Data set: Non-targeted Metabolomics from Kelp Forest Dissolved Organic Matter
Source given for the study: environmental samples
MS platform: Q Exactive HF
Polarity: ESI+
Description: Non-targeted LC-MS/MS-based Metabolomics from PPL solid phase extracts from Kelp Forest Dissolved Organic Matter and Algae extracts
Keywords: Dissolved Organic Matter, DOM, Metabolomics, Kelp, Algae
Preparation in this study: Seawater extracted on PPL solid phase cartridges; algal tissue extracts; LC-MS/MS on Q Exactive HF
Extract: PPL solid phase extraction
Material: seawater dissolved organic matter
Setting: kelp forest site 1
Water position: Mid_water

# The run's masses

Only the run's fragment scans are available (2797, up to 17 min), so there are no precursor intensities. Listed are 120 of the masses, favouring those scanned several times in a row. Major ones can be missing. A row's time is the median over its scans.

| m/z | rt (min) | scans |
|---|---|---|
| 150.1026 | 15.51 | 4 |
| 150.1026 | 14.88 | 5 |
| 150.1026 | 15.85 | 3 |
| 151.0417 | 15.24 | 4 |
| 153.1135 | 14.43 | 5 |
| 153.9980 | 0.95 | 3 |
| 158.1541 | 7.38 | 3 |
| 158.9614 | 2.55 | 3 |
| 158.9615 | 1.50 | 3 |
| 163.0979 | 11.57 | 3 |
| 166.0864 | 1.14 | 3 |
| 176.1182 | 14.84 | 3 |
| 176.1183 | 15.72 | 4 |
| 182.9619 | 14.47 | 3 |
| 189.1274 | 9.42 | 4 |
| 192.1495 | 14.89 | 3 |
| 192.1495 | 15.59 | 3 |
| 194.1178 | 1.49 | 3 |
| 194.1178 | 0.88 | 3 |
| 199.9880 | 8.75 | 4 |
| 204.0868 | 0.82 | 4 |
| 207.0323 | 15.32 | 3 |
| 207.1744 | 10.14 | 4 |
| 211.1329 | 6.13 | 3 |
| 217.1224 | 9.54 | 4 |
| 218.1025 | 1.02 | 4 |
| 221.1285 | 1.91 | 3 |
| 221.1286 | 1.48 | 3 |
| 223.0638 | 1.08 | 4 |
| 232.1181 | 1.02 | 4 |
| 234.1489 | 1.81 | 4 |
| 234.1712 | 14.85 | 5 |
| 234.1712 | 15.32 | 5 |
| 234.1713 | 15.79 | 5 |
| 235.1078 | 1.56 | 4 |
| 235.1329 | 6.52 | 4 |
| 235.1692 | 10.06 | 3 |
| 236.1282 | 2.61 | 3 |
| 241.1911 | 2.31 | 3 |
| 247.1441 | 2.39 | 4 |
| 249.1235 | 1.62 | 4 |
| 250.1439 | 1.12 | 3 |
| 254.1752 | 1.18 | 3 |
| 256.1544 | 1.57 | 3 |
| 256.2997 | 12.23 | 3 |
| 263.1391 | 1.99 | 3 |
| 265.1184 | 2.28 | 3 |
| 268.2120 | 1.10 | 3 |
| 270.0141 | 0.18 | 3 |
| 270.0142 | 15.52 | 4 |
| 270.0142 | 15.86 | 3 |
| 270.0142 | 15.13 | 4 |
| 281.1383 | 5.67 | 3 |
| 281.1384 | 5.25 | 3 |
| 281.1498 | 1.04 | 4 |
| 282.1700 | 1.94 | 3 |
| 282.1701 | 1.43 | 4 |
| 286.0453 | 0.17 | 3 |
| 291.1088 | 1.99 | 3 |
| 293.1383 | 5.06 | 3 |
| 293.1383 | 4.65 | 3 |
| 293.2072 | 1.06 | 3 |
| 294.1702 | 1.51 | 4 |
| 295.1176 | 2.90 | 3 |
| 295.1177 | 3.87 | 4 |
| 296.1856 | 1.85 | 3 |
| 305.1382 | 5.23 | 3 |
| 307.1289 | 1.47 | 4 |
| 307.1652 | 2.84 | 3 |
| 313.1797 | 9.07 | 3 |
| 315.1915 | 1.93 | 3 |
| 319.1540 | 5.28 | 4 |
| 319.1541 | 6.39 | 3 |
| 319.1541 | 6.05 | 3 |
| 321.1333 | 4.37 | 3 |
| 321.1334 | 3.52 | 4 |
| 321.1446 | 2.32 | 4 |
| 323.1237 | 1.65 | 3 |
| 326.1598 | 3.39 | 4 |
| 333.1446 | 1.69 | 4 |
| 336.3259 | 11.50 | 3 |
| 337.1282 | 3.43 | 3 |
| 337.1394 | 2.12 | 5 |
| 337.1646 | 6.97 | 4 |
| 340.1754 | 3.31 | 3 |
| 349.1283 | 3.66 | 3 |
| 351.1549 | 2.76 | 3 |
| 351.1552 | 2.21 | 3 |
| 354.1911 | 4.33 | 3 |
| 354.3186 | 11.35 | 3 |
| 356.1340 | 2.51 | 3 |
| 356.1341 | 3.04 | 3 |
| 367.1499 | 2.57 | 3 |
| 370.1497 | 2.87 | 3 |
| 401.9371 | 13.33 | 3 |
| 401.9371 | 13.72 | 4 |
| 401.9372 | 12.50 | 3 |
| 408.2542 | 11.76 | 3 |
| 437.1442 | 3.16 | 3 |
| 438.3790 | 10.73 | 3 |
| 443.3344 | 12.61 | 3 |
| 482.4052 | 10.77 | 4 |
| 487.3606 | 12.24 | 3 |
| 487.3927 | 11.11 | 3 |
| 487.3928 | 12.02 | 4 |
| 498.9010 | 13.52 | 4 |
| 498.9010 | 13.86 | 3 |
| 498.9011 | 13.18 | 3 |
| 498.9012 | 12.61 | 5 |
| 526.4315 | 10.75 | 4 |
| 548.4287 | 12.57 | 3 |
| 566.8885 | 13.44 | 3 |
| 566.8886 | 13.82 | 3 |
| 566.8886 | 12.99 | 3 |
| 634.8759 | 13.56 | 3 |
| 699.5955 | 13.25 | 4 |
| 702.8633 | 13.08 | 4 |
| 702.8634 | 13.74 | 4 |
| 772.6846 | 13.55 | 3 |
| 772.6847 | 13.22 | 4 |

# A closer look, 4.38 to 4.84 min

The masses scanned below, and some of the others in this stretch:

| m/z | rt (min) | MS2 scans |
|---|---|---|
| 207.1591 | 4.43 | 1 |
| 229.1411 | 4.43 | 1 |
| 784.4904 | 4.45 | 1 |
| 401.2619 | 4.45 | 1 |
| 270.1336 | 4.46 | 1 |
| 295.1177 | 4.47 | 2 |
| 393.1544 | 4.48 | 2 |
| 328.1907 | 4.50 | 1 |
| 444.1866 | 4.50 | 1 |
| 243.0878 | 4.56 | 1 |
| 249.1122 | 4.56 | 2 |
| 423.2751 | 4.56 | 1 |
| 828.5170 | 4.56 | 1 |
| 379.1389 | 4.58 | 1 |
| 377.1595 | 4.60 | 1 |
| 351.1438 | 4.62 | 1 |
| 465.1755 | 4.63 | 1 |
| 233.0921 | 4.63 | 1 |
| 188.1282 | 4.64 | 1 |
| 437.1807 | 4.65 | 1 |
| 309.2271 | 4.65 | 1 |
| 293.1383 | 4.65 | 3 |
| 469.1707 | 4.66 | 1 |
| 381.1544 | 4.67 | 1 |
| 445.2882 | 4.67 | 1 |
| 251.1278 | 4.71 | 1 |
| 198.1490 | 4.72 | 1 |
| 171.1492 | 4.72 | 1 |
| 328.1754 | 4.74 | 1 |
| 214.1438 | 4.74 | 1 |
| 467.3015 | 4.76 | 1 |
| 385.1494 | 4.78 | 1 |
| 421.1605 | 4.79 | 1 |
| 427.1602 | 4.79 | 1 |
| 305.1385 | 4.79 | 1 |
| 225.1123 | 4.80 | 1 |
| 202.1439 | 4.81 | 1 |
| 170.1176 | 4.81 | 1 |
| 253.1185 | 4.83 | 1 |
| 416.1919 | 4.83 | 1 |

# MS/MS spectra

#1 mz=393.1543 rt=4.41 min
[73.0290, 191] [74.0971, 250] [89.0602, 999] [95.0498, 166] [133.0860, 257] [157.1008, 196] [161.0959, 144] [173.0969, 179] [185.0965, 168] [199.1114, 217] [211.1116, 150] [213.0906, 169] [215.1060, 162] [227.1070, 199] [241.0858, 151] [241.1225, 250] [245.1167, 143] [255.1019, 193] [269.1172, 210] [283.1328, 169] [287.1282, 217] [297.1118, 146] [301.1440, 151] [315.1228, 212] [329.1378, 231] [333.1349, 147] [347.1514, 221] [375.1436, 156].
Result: Fragments: 315.1228 C18H19O5+, 287.1282 C17H19O4+, 241.1225 C16H17O2+, 199.1114 C14H15O+, 133.0860 C6H13O3+, 89.0602 C4H9O2+. Ion C20H25O8+, likely [M+H]+ of C20H24O8; structure open.

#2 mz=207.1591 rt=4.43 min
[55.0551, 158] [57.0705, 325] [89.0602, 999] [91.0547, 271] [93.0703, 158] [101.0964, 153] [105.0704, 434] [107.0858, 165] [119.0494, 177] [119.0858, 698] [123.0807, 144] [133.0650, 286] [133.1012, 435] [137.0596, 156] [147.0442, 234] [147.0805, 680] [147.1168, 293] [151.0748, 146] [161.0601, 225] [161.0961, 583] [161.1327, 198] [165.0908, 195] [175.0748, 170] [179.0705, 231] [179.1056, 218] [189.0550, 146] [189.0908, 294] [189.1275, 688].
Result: The ion is C10H23O4+. This scan alone may not settle the call.

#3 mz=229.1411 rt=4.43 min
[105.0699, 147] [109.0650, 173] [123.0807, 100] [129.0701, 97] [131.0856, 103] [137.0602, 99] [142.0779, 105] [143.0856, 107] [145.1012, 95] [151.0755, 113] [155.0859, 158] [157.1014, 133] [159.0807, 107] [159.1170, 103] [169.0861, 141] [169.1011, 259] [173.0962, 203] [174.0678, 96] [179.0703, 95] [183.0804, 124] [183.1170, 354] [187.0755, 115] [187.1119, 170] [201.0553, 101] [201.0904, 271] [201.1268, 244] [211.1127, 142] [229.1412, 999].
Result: The ion is C10H22NaO4+. This ion alone may not settle the call. Some main peaks are unassigned, so the spectrum may be mixed.

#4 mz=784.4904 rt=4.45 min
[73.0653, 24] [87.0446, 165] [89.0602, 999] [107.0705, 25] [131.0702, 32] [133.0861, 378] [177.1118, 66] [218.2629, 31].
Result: Likely HO-PEG17-OH, OCCOCCOCCOCCOCCOCCOCCOCCOCCOCCOCCOCCOCCOCCOCCOCCOCCO (C34H70O18, [M+NH4]+).
Candidates for C34H70O18 [M+NH4]+, with the chance of each:
- HO-PEG17-OH, OCCOCCOCCOCCOCCOCCOCCOCCOCCOCCOCCOCCOCCOCCOCCOCCOCCO (0.87)
- other (0.13)

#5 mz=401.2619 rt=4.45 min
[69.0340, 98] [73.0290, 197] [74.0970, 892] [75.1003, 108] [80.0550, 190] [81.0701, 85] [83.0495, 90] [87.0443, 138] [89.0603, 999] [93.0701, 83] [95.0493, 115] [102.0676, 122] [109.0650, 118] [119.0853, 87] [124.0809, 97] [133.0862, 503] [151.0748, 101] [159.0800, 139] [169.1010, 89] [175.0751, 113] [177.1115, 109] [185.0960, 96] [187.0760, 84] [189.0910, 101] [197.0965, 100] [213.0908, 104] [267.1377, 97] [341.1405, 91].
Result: Fragments with one fitting formula: 133.0862 C6H13O3+, 89.0603 C4H9O2+, 87.0443 C4H7O2+, 74.0970 C4H12N+, 73.0290 C3H5O2+. Often a marker: 133.0862 (polyethylene glycol unit), 89.0603 (polyethylene glycol unit); isomers are possible.

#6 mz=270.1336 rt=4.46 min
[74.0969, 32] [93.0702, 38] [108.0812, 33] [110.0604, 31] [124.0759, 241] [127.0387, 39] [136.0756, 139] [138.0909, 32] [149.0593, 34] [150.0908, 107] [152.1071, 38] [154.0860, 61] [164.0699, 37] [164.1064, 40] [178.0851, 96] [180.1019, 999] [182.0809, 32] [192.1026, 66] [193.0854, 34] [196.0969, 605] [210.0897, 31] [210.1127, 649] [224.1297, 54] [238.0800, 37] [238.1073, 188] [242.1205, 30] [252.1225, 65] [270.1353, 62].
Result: Assigned ions: 238.1073 C12H16NO4+, 210.1127 C11H16NO3+, 196.0969 C10H14NO3+, 180.1019 C10H14NO2+, 136.0756 C8H10NO+, 124.0759 C7H10NO+. Ion C13H20NO5+, likely [M+H]+ of C13H19NO5; structure open.

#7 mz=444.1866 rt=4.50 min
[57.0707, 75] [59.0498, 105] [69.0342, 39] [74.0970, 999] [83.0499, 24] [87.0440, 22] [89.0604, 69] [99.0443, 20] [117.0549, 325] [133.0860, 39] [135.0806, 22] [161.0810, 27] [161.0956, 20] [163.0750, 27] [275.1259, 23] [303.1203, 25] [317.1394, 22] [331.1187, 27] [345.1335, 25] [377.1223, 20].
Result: Candidate ion formulas, none certain: C20H30NO10+, score 0.69. If C20H30NO10+: fragments: 117.0549 C5H9O3+, 59.0498 C3H7O+.

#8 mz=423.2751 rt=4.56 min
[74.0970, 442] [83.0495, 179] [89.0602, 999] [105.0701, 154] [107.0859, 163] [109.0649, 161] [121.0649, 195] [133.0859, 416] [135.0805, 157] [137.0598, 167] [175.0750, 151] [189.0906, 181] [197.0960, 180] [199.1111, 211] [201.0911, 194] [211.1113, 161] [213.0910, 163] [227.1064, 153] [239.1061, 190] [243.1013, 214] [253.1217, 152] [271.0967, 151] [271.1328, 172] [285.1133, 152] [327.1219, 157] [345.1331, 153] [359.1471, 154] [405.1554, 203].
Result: Fragments with one fitting formula: 133.0859 C6H13O3+, 121.0649 C8H9O+, 89.0602 C4H9O2+, 83.0495 C5H7O+, 74.0970 C4H12N+. Often a marker: 133.0859 (polyethylene glycol unit), 89.0602 (polyethylene glycol unit); isomers are possible.

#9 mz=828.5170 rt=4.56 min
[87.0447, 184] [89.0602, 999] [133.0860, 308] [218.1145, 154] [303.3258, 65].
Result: Assigned ions: 133.0860 C6H13O3+, 89.0602 C4H9O2+, 87.0447 C4H7O2+. Ion C36H78NO19+, likely [M+NH4]+ of C36H74O19; structure open.
Candidates for C36H74O19 [M+NH4]+, with the chance of each:
- OCCOCCOCCOCCOCCOCCOCCOCCOCCOCCOCCOCCOCCOCCOCCOCCOCCOCCO (0.48)
- other (0.52)

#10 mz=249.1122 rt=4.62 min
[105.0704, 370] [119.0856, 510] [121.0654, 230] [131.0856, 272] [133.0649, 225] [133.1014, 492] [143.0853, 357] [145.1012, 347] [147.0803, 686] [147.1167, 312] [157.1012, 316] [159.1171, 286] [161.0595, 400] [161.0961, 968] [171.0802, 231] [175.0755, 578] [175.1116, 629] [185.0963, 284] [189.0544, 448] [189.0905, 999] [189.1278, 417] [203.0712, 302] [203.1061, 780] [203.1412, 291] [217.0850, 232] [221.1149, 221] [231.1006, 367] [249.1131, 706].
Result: Fragment formulas: 175.1116 C12H15O+, 161.0961 C11H13O+, 147.0803 C10H11O+. The ion is C14H17O4+.

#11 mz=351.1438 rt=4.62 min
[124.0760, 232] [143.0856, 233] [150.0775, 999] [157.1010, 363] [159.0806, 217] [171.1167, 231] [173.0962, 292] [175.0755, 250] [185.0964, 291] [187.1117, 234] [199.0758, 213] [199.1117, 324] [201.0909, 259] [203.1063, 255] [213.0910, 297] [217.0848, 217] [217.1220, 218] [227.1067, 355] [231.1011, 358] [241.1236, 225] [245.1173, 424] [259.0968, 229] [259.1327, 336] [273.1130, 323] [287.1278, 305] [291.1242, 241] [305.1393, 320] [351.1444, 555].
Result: Fragment formulas: 245.1173 C15H17O3+, 227.1067 C15H15O2+, 157.1010 C12H13+. Ion C18H23O7+, likely [M+H]+ of C18H22O7; structure open.

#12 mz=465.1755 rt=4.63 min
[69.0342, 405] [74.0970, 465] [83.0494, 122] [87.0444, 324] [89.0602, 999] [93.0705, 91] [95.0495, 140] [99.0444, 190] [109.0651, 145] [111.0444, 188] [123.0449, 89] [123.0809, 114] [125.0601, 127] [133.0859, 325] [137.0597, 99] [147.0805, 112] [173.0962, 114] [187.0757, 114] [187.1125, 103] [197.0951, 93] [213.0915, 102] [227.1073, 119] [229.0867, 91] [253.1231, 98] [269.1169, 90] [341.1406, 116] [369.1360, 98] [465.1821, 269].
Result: Fragment formulas: 89.0602 C4H9O2+, 69.0342 C4H5O+. Best ion formula, uncertain: C23H29O10+.

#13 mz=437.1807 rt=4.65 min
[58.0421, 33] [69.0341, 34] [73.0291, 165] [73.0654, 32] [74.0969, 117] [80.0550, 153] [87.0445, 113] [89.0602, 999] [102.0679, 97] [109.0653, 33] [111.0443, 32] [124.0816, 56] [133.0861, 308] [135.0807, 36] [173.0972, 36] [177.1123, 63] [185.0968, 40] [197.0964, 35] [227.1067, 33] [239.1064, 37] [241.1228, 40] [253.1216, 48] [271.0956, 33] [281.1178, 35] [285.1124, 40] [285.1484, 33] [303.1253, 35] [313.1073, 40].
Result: Ion C22H29O9+, likely [M+H]+ of C22H28O9; structure open.

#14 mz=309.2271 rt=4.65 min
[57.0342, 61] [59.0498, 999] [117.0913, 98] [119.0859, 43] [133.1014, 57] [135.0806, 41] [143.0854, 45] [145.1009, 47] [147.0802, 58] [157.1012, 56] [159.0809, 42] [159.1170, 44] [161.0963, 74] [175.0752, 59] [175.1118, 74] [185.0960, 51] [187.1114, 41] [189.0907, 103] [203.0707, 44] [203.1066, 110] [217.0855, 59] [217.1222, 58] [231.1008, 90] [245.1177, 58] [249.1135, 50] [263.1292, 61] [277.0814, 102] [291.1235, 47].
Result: Peaks explained: 117.0913 C6H13O2+, 59.0498 C3H7O+. Ion C15H33O6+, likely [M+H]+ of C15H32O6; structure open.
Candidates for C15H32O6 [M+H]+, with the chance of each:
- PPG (5), CC(O)COC(C)COC(C)COC(C)COC(C)CO (0.24)
- other (0.76)

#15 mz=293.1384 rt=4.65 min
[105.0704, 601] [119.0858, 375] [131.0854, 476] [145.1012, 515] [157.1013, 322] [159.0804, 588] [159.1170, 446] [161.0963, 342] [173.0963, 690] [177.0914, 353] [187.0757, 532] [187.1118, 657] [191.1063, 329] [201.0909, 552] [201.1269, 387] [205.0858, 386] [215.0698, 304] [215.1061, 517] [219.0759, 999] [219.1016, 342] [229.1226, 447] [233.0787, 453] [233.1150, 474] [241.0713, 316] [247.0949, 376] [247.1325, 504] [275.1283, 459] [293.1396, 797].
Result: Assigned product ions: 187.1118 C13H15O+, 173.0963 C12H13O+, 159.0804 C11H11O+, 105.0704 C8H9+. The ion is C16H21O5+.

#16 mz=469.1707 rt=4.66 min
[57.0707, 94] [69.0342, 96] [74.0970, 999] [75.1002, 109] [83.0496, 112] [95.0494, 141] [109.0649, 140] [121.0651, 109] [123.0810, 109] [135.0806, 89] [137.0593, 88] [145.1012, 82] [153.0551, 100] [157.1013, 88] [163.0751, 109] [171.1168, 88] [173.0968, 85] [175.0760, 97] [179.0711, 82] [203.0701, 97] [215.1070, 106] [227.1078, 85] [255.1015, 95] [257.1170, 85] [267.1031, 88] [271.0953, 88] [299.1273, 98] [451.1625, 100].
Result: Fragment formulas: 109.0649 C7H9O+, 95.0494 C6H7O+, 83.0496 C5H7O+. Best ion formula, uncertain: C22H29O11+.

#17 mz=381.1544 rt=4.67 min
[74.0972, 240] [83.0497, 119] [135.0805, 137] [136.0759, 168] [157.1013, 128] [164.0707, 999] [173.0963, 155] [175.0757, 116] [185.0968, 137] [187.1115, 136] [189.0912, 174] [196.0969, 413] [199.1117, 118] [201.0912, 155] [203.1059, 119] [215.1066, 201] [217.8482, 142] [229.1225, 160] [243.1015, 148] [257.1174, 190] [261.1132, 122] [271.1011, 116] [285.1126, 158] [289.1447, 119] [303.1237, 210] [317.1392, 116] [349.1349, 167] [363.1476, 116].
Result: Assigned product ions: 303.1237 C17H19O5+, 215.1066 C14H15O2+. Ion C19H25O8+, likely [M+H]+ of C19H24O8; structure open.

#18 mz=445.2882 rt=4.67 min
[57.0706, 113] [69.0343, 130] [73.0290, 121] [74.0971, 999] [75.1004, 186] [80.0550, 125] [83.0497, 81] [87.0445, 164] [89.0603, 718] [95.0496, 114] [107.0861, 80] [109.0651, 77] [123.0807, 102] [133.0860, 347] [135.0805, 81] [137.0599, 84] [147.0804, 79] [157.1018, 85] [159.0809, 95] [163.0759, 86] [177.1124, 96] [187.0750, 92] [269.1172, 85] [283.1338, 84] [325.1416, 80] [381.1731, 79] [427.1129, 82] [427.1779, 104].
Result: Fragments with one fitting formula: 133.0860 C6H13O3+, 89.0603 C4H9O2+, 87.0445 C4H7O2+, 74.0971 C4H12N+, 73.0290 C3H5O2+. Often a marker: 133.0860 (polyethylene glycol unit), 89.0603 (polyethylene glycol unit); isomers are possible.

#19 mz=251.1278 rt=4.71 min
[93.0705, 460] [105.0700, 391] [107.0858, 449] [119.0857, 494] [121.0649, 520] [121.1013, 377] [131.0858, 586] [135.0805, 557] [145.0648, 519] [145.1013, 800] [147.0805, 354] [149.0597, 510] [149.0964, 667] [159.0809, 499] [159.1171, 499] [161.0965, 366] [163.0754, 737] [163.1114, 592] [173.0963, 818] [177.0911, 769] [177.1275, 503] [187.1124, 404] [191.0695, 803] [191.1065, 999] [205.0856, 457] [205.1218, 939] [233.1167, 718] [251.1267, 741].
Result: Neutral losses: H2O to 233.1167, CH2O2 to 205.1218, C2H4O2 to 191.1065, C2H2O3 to 177.1275. Fragments with one fitting formula: 149.0964 C10H13O+, 145.1013 C11H13+, 135.0805 C9H11O+, 131.0858 C10H11+, 121.0649 C8H9O+.

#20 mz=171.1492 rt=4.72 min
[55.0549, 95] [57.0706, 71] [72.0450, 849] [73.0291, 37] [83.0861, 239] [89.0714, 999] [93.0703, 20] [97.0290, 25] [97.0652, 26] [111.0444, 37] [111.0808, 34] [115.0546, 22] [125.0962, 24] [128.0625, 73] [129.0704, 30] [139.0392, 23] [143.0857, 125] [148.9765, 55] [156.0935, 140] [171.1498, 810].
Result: Assigned product ions: 89.0714 C3H9N2O+, 83.0861 C6H11+, 72.0450 C3H6NO+, 55.0549 C4H7+. Ion C9H19N2O+, likely [M+H]+ of C9H18N2O; structure open.
Candidates for C9H18N2O [M+H]+, with the chance of each:
- 3-Cyclohexyl-1,1-dimethylurea, CN(C)C(=O)NC1CCCCC1 (0.24)
- other (0.76)

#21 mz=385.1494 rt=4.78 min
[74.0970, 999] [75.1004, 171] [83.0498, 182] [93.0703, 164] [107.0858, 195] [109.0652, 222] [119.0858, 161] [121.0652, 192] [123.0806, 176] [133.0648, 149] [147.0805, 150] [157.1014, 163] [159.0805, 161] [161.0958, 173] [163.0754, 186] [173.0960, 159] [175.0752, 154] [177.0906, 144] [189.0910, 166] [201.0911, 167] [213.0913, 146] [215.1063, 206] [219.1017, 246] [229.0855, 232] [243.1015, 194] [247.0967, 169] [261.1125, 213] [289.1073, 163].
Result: Peaks explained: 261.1125 C15H17O4+, 243.1015 C15H15O3+, 219.1017 C13H15O3+, 215.1063 C14H15O2+, 109.0652 C7H9O+, 107.0858 C8H11+. Best ion formula, uncertain: C18H25O9+.

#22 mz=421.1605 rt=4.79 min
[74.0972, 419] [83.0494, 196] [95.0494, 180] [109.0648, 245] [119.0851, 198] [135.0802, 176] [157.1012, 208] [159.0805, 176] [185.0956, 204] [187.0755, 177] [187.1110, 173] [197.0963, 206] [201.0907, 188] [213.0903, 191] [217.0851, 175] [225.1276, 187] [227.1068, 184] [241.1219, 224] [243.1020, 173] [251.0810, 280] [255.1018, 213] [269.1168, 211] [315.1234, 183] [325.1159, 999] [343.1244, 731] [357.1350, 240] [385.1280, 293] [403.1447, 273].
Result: Fragments with one fitting formula: 159.0805 C11H11O+, 157.1012 C12H13+, 109.0648 C7H9O+, 95.0494 C6H7O+, 83.0494 C5H7O+.

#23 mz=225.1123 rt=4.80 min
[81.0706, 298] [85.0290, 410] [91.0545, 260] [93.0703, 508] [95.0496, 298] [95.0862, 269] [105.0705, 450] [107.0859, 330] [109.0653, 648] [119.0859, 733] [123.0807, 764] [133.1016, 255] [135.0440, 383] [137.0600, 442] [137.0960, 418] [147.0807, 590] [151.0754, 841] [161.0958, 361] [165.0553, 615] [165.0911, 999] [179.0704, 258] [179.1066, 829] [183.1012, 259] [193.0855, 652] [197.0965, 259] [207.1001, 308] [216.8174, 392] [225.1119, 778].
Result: Fragments: 193.0855 C11H13O3+, 179.1066 C11H15O2+, 165.0911 C10H13O2+, 151.0754 C9H11O2+, 123.0807 C8H11O+, 119.0859 C9H11+. Ion C12H17O4+, likely [M+H]+ of C12H16O4; structure open.

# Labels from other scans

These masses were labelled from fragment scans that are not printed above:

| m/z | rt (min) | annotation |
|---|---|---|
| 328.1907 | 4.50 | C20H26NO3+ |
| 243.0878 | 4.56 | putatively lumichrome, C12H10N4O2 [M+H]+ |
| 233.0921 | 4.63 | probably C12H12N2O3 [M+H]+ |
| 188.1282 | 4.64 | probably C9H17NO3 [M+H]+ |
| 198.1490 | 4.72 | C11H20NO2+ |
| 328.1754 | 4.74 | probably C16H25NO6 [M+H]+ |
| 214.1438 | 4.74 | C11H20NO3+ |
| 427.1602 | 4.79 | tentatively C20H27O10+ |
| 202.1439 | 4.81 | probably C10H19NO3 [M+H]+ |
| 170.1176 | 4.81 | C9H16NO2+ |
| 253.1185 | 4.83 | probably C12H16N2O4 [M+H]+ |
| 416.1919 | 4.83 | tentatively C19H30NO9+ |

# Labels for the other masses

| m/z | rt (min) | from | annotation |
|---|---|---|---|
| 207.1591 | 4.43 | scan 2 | probably C10H23O4+ |
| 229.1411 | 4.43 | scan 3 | probably C10H22NaO4+ (the spectrum may be mixed) |
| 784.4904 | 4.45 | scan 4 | likely HO-PEG17-OH, C34H70O18 [M+NH4]+, usually a lab contaminant |
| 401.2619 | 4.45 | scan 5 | unassigned |
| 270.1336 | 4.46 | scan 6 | probably C13H19NO5 [M+H]+ |
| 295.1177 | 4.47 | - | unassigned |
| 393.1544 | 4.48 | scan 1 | probably C20H24O8 [M+H]+ |
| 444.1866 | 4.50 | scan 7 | unassigned |
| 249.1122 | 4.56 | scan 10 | C14H17O4+ |
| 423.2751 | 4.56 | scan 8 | unassigned |
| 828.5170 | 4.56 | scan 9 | probably C36H74O19 [M+NH4]+, in a PEG-type series, so probably a contaminant |
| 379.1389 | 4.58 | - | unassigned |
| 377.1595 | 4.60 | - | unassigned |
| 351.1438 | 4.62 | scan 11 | probably C18H22O7 [M+H]+ |
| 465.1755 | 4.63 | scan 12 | tentatively C23H29O10+ |
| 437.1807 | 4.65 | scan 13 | probably C22H28O9 [M+H]+ |
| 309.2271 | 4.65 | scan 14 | probably C15H32O6 [M+H]+ |
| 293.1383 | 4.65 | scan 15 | C16H21O5+ |
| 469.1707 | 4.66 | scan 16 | tentatively C22H29O11+ |
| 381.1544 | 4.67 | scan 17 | probably C19H24O8 [M+H]+ |
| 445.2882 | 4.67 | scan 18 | unassigned |
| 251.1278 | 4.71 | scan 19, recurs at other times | unassigned (perhaps background, or a peak's tail) |
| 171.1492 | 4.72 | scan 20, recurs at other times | probably C9H18N2O [M+H]+ (perhaps background, or a peak's tail) |
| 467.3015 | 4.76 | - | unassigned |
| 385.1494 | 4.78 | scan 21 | tentatively C18H25O9+ |
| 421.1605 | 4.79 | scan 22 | unassigned |
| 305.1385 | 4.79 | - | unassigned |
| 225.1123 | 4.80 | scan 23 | probably C12H16O4 [M+H]+ |